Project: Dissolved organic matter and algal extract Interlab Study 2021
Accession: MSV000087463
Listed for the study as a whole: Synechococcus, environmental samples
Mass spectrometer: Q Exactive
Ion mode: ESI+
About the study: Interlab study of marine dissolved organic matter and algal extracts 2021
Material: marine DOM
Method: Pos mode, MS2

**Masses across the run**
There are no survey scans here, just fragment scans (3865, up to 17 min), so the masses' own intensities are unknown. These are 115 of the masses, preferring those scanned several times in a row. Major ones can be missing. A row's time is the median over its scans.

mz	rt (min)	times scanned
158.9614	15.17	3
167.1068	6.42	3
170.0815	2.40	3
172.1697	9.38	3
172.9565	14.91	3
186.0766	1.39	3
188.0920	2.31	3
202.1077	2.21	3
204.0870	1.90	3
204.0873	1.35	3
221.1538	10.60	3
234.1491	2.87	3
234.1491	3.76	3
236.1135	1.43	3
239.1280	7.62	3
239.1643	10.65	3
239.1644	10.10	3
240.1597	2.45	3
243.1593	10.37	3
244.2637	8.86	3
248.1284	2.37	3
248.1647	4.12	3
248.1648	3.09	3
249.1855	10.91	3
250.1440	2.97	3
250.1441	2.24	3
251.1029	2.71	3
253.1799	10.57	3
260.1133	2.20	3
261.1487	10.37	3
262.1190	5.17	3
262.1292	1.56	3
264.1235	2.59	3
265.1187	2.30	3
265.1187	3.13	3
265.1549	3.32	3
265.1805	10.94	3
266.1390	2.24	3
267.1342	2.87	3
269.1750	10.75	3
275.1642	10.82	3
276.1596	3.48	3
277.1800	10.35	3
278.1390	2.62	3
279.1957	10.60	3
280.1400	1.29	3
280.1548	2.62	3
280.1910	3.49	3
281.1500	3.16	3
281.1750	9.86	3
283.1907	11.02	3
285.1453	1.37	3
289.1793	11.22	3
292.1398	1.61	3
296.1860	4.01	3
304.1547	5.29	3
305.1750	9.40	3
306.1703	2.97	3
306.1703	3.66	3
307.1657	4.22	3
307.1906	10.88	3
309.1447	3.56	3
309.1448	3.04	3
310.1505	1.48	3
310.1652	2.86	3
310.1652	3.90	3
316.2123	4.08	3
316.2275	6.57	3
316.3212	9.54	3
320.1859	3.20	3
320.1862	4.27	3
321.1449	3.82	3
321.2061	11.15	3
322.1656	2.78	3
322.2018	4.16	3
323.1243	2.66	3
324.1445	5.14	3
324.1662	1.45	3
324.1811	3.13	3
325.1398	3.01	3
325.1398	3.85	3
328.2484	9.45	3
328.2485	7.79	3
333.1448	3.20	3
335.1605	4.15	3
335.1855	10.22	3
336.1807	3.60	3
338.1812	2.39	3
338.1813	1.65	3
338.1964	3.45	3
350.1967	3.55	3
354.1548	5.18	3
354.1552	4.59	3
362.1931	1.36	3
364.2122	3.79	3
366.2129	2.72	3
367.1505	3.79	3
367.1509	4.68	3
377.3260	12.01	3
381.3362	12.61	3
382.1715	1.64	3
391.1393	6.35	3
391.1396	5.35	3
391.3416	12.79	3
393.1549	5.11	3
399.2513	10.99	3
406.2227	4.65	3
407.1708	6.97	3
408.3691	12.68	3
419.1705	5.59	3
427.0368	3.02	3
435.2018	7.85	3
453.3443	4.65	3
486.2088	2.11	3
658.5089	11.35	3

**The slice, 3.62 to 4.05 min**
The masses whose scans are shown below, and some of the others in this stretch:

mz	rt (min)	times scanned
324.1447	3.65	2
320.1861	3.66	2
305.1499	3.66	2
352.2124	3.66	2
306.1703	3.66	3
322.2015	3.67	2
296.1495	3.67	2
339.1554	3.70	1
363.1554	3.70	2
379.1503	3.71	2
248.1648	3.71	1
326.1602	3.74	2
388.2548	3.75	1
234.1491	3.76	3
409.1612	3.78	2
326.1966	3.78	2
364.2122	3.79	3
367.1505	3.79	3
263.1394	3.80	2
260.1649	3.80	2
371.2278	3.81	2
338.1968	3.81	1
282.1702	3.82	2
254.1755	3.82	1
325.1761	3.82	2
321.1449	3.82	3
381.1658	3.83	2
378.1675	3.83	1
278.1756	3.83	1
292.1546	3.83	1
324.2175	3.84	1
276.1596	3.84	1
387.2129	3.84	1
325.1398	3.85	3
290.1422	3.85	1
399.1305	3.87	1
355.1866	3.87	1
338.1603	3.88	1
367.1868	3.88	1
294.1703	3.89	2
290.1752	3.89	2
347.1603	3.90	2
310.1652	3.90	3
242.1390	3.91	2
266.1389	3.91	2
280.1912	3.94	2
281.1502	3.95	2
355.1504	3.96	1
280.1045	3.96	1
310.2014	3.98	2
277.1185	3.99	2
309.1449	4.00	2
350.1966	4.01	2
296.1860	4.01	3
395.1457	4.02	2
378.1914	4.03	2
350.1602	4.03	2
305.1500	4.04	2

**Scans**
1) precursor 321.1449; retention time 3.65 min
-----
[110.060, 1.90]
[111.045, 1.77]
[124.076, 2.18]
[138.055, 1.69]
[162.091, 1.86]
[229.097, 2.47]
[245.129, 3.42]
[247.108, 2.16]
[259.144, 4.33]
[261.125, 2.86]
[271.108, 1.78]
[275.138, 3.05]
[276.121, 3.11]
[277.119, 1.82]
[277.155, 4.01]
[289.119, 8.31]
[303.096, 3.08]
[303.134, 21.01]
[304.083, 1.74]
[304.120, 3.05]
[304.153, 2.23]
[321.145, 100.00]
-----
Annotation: Ion formula C16H21N2O5+; adduct and structure open. Confidence 0.99.
Peak formulas, by exact mass: 110.060 C6H8NO+; 111.045 C6H7O2+; 124.076 C7H10NO+; 138.055 C7H8NO2+; 162.091 C10H12NO+; 229.097 C13H13N2O2+ (C3H8O3 lost); 245.129 C14H17N2O2+ (C2H4O3 lost); 247.108 C13H15N2O3+ (C3H6O2 lost); 259.144 C15H19N2O2+ (CH2O3 lost); 261.125 C14H17N2O3+ (C2H4O2 lost); 271.108 C15H15N2O3+; 277.119 C14H17N2O4+ (C2H4O lost); 277.155 C15H21N2O3+ (CO2 lost); 289.119 C15H17N2O4+ (CH4O lost); 303.134 C16H19N2O4+ (H2O lost); 304.120 C16H18NO5+ (NH3 lost); 321.145 precursor

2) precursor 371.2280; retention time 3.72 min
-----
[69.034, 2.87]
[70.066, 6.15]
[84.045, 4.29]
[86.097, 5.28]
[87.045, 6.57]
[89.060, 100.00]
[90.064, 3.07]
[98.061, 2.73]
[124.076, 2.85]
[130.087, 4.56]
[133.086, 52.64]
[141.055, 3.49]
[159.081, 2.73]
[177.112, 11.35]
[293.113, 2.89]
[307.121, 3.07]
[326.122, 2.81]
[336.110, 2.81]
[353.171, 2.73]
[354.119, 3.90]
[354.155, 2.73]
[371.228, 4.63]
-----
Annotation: [M+H]+ of C16H34O9; best candidate, uncertain: Octaethylene glycol, OCCOCCOCCOCCOCCOCCOCCOCCO. Confidence 0.62.
Ranked candidates for C16H34O9 [M+H]+: Octaethylene glycol, OCCOCCOCCOCCOCCOCCOCCOCCO, p=0.62; none of these, p=0.38
Peak formulas, by exact mass: 87.045 C4H7O2+; 89.060 C4H9O2+; 177.112 C8H17O4+; 371.228 precursor

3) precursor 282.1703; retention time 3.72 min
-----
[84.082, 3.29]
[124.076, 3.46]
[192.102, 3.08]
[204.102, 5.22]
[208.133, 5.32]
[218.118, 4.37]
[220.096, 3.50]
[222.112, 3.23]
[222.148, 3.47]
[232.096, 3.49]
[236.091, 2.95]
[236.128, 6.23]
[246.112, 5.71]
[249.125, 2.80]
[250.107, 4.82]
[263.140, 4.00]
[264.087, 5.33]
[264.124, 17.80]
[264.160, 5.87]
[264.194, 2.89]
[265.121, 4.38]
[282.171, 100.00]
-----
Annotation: C15H24NO4+; most likely C15H23NO4 as [M+H]+. No structure assigned.

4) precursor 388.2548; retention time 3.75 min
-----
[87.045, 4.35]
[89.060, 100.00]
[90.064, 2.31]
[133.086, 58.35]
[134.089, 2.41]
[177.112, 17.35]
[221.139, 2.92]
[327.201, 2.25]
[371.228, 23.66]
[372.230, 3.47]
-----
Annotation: Comes out with scan 2, and together they fit one molecule, C16H34O9, as [M+H]+ there and [M+NH4]+ here. [M+NH4]+ of C16H34O9: Octaethylene glycol, OCCOCCOCCOCCOCCOCCOCCOCCO. Confidence 0.90. Class: Organooxygen compounds.
Ranked candidates for C16H34O9 [M+NH4]+: Octaethylene glycol, OCCOCCOCCOCCOCCOCCOCCOCCO, p=0.90; none of these, p=0.10
Peak formulas, by exact mass: 87.045 C4H7O2+; 89.060 C4H9O2+ (*CCOCCO); 177.112 C8H17O4+ (*CCOCCOCCOCCO); 371.228 C16H35O9+ (NH3 lost)

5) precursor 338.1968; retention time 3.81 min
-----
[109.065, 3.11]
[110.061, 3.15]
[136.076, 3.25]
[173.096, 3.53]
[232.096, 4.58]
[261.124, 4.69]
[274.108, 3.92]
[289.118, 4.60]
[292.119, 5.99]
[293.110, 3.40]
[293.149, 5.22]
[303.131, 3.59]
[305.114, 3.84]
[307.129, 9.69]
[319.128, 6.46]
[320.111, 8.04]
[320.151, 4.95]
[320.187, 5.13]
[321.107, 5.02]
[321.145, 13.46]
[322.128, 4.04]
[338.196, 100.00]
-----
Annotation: Ion formula C18H28NO5+; adduct and structure open. A better scan would help confirm this.

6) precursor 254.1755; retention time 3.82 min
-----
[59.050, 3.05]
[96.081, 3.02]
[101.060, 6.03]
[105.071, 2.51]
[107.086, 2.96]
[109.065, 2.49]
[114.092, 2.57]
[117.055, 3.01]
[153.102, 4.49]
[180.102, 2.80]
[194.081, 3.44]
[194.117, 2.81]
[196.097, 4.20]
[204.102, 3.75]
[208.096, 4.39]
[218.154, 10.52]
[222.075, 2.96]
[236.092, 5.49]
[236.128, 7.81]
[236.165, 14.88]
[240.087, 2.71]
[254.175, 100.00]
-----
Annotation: C14H24NO3+; most likely C14H23NO3 as [M+H]+. No structure assigned. Confidence 0.72.
Peak formulas, by exact mass: 59.050 C3H7O+; 96.081 C6H10N+; 101.060 C5H9O2+; 105.071 C8H9+; 107.086 C8H11+; 109.065 C7H9O+; 114.092 C6H12NO+; 117.055 C5H9O3+; 180.102 C10H14NO2+ (C4H10O lost); 194.117 C11H16NO2+ (C3H8O lost); 196.097 C10H14NO3+ (C4H10 lost); 218.154 C14H20NO+ (2 H2O lost); 236.165 C14H22NO2+ (H2O lost); 254.175 precursor

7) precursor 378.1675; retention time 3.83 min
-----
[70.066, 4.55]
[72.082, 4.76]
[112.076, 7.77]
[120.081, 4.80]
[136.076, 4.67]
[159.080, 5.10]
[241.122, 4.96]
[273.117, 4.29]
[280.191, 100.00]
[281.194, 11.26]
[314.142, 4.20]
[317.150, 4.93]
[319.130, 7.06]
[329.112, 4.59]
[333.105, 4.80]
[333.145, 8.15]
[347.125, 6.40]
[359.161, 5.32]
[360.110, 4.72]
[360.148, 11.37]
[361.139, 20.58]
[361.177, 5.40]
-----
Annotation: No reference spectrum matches. Ranked ion formulas (unconfirmed): C14H30NNaO7P+ 0.22. Neutral losses: H3PO4 to 280.191. Low-mass fragments fit 112.076 C6H10NO+.

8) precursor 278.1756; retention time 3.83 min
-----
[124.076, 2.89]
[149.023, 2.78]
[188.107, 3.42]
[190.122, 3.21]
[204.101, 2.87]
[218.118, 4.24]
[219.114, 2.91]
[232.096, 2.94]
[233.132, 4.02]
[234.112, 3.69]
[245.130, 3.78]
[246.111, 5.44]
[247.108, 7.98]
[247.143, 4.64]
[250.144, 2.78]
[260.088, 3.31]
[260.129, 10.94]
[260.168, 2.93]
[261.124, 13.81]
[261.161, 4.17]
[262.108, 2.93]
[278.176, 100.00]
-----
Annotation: Tentative composition C16H24NO3+.

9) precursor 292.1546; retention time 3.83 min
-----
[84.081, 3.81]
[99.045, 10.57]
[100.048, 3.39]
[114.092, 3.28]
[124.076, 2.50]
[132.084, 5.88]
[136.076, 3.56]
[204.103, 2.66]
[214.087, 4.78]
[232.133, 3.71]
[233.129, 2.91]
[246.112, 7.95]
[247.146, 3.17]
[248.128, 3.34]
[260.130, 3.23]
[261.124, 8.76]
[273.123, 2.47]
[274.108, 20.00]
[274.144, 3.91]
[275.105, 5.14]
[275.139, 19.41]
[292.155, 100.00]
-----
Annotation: C16H22NO4+; most likely C16H21NO4 as [M+H]+. No structure assigned.

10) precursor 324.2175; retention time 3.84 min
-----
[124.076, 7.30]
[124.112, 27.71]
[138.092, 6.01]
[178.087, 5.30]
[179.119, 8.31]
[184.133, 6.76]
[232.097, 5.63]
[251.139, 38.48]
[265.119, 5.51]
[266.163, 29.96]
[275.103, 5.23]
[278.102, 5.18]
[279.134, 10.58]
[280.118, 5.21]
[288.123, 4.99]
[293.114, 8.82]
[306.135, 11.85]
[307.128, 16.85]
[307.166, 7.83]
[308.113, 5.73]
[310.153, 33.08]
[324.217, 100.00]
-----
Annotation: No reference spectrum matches. No formula scored well. Low-mass fragments fit 124.112 C8H14N+.

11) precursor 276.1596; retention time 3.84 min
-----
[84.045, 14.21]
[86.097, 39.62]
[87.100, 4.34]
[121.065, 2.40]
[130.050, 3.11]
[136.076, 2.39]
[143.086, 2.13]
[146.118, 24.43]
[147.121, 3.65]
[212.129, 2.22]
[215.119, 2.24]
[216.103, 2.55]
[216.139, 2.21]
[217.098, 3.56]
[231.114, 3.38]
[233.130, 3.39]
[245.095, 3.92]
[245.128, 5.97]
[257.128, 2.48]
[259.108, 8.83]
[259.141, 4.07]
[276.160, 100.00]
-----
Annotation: Comes out with scan 6, and together they fit one molecule, C14H23NO3, as [M+H]+ there and [M+Na]+ here. Going by this scan only: Tentative composition C16H22NO3+. Confidence 0.82.
Peak formulas, by exact mass: 84.045 C4H6NO+; 86.097 C5H12N+; 121.065 C8H9O+; 130.050 C5H8NO3+; 136.076 C8H10NO+; 143.086 C11H11+; 146.118 C7H16NO2+; 212.129 C11H18NO3+ (C5H4 lost); 216.103 C13H14NO2+ (C3H8O lost); 216.139 C14H18NO+ (C2H4O2 lost); 276.160 precursor

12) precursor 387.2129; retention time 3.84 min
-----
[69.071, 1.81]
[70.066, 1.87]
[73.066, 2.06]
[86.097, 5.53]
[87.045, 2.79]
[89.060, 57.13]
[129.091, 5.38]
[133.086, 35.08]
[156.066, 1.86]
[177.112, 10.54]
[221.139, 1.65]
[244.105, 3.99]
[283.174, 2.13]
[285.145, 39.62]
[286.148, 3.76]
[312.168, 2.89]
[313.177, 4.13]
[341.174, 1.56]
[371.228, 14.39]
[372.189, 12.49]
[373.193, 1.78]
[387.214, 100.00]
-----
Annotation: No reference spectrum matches. Ranked ion formulas (unconfirmed): C18H31N2O7+ 0.29. Low-mass fragments fit 89.060 C4H9O2+, 86.097 C5H12N+. Possible markers: 89.060 (polyethylene glycol unit).

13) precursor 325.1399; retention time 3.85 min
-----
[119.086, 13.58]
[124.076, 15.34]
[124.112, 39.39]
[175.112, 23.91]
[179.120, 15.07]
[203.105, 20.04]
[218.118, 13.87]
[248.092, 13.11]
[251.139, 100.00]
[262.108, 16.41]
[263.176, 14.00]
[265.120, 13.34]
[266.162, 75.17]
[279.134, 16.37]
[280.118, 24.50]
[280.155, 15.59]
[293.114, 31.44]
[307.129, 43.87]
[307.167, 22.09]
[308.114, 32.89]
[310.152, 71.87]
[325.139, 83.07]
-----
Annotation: Tentative composition C15H21N2O6+. Confidence 0.84.
Peak formulas, by exact mass: 119.086 C9H11+; 124.076 C7H10NO+; 124.112 C8H14N+; 175.112 C12H15O+; 218.118 C13H16NO2+; 248.092 C13H14NO4+ (C2H7NO2 lost); 251.139 C13H19N2O3+ (C2H2O3 lost); 262.108 C14H16NO4+ (CH5NO2 lost); 265.120 C13H17N2O4+ (C2H4O2 lost); 279.134 C14H19N2O4+ (CH2O2 lost); 280.118 C14H18NO5+ (CH3NO lost); 293.114 C14H17N2O5+ (CH4O lost); 307.129 C15H19N2O5+ (H2O lost); 308.114 C15H18NO6+ (NH3 lost); 325.139 precursor

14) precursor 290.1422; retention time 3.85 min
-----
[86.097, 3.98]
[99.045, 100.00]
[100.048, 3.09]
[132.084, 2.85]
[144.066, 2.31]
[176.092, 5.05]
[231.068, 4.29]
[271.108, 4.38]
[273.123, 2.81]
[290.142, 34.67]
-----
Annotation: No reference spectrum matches. Ranked ion formulas (unconfirmed): C13H24NO4S+ 0.74. The first would be C13H23NO4S as [M+H]+. Under C13H24NO4S+: fragment formulas: 231.068 C10H15O4S+, 176.092 C7H14NO4+, 99.045 C5H7O2+.

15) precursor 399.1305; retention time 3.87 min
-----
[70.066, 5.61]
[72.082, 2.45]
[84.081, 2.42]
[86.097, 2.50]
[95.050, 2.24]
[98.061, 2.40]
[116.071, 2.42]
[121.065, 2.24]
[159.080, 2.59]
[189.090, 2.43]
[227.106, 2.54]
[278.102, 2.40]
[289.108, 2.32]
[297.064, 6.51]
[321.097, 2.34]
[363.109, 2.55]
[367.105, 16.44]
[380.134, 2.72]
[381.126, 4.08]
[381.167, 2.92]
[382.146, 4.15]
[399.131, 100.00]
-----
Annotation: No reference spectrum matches. Ranked ion formulas (unconfirmed): C19H19N4O6+ 0.24. Neutral losses: CH4O to 367.105, 2 H2O to 363.109. Low-mass fragments fit 116.071 C5H10NO2+, 98.061 C5H8NO+, 95.050 C6H7O+, 86.097 C5H12N+, 84.081 C5H10N+, 72.082 C4H10N+, 70.066 C4H8N+. Possible markers: 86.097 (leucine or isoleucine immonium), 70.066 (proline immonium).

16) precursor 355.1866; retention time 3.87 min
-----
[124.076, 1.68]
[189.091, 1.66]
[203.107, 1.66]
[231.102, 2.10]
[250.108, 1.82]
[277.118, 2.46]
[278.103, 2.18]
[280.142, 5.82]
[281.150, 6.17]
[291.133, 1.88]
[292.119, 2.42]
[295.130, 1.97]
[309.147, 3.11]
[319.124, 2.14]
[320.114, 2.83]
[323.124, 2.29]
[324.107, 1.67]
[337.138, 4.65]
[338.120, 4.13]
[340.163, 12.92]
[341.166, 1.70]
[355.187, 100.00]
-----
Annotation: Tentative composition C17H27N2O6+. This ion alone may not settle the call. Confidence 0.69.
Peak formulas, by exact mass: 124.076 C7H10NO+; 189.091 C12H13O2+; 203.107 C13H15O2+; 231.102 C14H15O3+; 250.108 C13H16NO4+; 277.118 C14H17N2O4+; 278.103 C14H16NO5+; 280.142 C14H20N2O4+•; 281.150 C14H21N2O4+ (C3H6O2 lost); 292.119 C15H18NO5+; 295.130 C14H19N2O5+ (C3H8O lost); 309.147 C15H21N2O5+ (C2H6O lost); 340.163 C16H24N2O6+•; 355.187 precursor

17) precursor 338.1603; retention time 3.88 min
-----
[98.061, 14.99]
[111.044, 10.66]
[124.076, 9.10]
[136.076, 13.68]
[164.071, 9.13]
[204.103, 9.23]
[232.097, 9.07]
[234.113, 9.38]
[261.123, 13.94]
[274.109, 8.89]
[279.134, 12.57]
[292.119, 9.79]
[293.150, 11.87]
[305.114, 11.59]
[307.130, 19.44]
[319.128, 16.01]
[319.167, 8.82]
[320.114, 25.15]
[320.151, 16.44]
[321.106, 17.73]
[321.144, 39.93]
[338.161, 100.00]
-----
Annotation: Tentative composition C17H24NO6+.

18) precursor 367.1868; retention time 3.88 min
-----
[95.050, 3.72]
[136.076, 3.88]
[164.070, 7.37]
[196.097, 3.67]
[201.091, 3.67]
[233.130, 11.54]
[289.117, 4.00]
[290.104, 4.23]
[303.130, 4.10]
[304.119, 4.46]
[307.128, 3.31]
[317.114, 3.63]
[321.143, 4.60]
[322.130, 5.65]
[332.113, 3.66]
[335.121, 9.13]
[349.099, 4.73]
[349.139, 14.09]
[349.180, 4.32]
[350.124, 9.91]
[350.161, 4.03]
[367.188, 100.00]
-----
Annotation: Tentative composition C18H27N2O6+. This ion alone may not settle the call. Confidence 0.72.
Peak formulas, by exact mass: 95.050 C6H7O+; 136.076 C8H10NO+; 164.070 C9H10NO2+; 196.097 C10H14NO3+; 201.091 C13H13O2+; 233.130 C13H17N2O2+; 290.104 C15H16NO5+; 304.119 C16H18NO5+; 322.130 C16H20NO6+ (C2H7N lost); 350.161 C18H24NO6+ (NH3 lost); 367.188 precursor

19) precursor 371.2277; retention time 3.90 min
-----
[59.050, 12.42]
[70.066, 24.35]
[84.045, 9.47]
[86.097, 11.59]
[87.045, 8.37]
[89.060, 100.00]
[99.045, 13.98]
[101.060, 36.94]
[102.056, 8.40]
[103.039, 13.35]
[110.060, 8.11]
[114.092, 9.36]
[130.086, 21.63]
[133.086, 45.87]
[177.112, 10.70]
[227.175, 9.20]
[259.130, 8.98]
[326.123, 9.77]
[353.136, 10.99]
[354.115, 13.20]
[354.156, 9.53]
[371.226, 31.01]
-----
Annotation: Appears at about the same time as scan 4, and the two masses fit one molecule, C16H34O9, as [M+NH4]+ there and [M+H]+ here. From this scan alone: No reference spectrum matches. No formula scored well. Low-mass fragments fit 103.039 C4H7O3+, 102.056 C4H8NO2+, 101.060 C5H9O2+, 89.060 C4H9O2+, 87.045 C4H7O2+, 86.097 C5H12N+, 84.045 C4H6NO+, 70.066 C4H8N+, 59.050 C3H7O+. Possible markers: 89.060 (polyethylene glycol unit), 70.066 (proline immonium).

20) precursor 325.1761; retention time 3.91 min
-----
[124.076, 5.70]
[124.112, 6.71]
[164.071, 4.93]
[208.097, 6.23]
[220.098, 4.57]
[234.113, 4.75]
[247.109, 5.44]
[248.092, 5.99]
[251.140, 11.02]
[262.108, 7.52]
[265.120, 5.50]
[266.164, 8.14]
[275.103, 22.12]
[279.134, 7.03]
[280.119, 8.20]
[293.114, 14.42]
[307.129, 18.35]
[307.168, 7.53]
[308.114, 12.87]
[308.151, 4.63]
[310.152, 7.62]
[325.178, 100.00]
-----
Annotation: Tentative composition C16H25N2O5+. This ion alone may not settle the call. Confidence 0.87.
Peak formulas, by exact mass: 124.076 C7H10NO+; 124.112 C8H14N+; 164.071 C9H10NO2+; 208.097 C11H14NO3+; 220.098 C12H14NO3+; 234.113 C13H16NO3+ (C3H9NO2 lost); 247.109 C13H15N2O3+; 248.092 C13H14NO4+; 251.140 C13H19N2O3+ (C3H6O2 lost); 262.108 C14H16NO4+; 265.120 C13H17N2O4+ (C3H8O lost); 266.164 C14H22N2O3+•; 279.134 C14H19N2O4+ (C2H6O lost); 280.119 C14H18NO5+ (C2H7N lost); 308.151 C16H22NO5+ (NH3 lost); 310.152 C15H22N2O5+•; 325.178 precursor

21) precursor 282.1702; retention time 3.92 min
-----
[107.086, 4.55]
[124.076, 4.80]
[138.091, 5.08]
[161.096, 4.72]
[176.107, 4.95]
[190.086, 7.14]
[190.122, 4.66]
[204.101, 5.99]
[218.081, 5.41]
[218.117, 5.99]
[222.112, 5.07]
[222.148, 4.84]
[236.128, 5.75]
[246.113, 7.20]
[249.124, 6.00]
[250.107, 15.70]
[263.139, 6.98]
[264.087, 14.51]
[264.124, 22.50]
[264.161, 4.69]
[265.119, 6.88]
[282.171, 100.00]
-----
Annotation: Tentative composition C15H24NO4+.

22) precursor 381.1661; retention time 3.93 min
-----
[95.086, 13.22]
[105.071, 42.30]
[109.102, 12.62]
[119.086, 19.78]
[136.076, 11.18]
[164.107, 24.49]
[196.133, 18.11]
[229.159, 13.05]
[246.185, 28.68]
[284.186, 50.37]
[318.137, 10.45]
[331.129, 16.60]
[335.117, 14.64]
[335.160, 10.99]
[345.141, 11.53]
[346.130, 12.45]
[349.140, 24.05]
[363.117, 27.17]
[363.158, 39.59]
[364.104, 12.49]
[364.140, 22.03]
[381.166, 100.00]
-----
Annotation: Tentative composition C18H25N2O7+. This ion alone may not settle the call. Confidence 0.60.
Peak formulas, by exact mass: 95.086 C7H11+; 105.071 C8H9+; 109.102 C8H13+; 119.086 C9H11+; 136.076 C8H10NO+; 164.107 C10H14NO+; 196.133 C11H18NO2+; 229.159 C16H21O+; 246.185 C16H24NO+; 331.129 C17H19N2O5+; 335.160 C17H23N2O5+ (CH2O2 lost); 346.130 C18H20NO6+ (H2O + NH3 lost); 349.140 C17H21N2O6+ (CH4O lost); 363.158 C18H23N2O6+ (H2O lost); 364.140 C18H22NO7+ (NH3 lost); 381.166 precursor

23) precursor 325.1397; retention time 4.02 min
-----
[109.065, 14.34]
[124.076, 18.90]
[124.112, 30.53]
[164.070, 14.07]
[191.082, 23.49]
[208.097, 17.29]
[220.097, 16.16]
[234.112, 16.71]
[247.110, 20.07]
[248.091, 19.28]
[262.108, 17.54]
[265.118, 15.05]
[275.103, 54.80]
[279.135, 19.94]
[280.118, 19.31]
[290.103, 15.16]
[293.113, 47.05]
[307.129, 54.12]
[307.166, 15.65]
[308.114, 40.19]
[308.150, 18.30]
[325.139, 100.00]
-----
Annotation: C15H21N2O6+; most likely C15H20N2O6 as [M+H]+. No structure assigned. Confidence 0.83.
Peak formulas, by exact mass: 109.065 C7H9O+; 124.076 C7H10NO+; 124.112 C8H14N+; 164.070 C9H10NO2+; 191.082 C10H11N2O2+; 208.097 C11H14NO3+; 220.097 C12H14NO3+; 234.112 C13H16NO3+ (C2H5NO3 lost); 247.110 C13H15N2O3+ (C2H6O3 lost); 262.108 C14H16NO4+ (CH5NO2 lost); 275.103 C14H15N2O4+; 279.135 C14H19N2O4+ (CH2O2 lost); 280.118 C14H18NO5+ (CH3NO lost); 290.103 C15H16NO5+ (H2O + NH3 lost); 293.113 C14H17N2O5+ (CH4O lost); 307.129 C15H19N2O5+ (H2O lost); 308.114 C15H18NO6+ (NH3 lost); 325.139 precursor

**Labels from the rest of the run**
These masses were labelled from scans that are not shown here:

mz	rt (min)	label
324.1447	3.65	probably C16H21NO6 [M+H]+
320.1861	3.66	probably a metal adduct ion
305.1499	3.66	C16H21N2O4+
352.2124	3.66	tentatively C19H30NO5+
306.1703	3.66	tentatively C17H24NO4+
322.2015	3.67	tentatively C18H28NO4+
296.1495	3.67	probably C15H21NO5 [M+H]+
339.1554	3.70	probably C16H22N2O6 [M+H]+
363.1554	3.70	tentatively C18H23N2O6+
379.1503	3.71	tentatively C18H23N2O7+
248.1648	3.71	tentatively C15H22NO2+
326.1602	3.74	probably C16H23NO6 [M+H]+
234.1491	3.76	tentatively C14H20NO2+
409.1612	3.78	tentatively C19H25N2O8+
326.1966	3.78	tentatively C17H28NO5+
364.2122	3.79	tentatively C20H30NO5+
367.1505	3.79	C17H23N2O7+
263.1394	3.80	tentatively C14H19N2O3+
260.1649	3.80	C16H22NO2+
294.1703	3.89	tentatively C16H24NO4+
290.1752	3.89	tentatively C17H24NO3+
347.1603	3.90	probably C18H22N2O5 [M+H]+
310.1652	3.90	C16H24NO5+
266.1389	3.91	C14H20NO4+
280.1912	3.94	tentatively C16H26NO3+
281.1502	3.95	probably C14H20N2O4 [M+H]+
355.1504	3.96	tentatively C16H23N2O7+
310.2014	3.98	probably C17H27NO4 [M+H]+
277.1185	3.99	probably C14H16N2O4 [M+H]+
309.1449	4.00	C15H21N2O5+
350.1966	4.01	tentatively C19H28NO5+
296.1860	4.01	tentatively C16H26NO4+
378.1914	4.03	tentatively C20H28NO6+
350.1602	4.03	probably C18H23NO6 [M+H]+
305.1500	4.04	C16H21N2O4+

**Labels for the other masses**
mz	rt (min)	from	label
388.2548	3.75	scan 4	Octaethylene glycol, C16H34O9 [M+NH4]+, usually a lab contaminant
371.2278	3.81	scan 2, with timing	probably [M+H]+ of the molecule that gives 388.2548 (Octaethylene glycol), usually a lab contaminant
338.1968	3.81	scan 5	probably C18H28NO5+
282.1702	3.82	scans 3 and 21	probably C15H23NO4 [M+H]+
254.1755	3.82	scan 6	probably C14H23NO3 [M+H]+
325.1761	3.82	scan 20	tentatively C16H25N2O5+
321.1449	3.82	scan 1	C16H21N2O5+
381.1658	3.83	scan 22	tentatively C18H25N2O7+
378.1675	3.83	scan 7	unlabelled
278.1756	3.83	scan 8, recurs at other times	tentatively C16H24NO3+ (perhaps background, or a peak's tail)
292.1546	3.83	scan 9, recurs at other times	probably C16H21NO4 [M+H]+ (perhaps background, or a peak's tail)
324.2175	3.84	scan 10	unlabelled
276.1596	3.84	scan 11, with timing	tentatively C16H22NO3+, though it may just be [M+Na]+ of the molecule that gives 254.1755 (C14H23NO3)
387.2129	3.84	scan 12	unlabelled
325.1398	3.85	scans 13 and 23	probably C15H20N2O6 [M+H]+
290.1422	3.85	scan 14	unlabelled
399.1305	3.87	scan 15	unlabelled
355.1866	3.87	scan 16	tentatively C17H27N2O6+
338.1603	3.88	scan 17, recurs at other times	tentatively C17H24NO6+ (perhaps background, or a peak's tail)
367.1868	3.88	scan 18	tentatively C18H27N2O6+
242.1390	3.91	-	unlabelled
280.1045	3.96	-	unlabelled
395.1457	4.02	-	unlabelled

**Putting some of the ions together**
- At 3.75 min, 2 masses probably come from one molecule, Octaethylene glycol (C16H34O9), usually a lab contaminant: 388.2548 [M+NH4]+ and 371.2278 [M+H]+.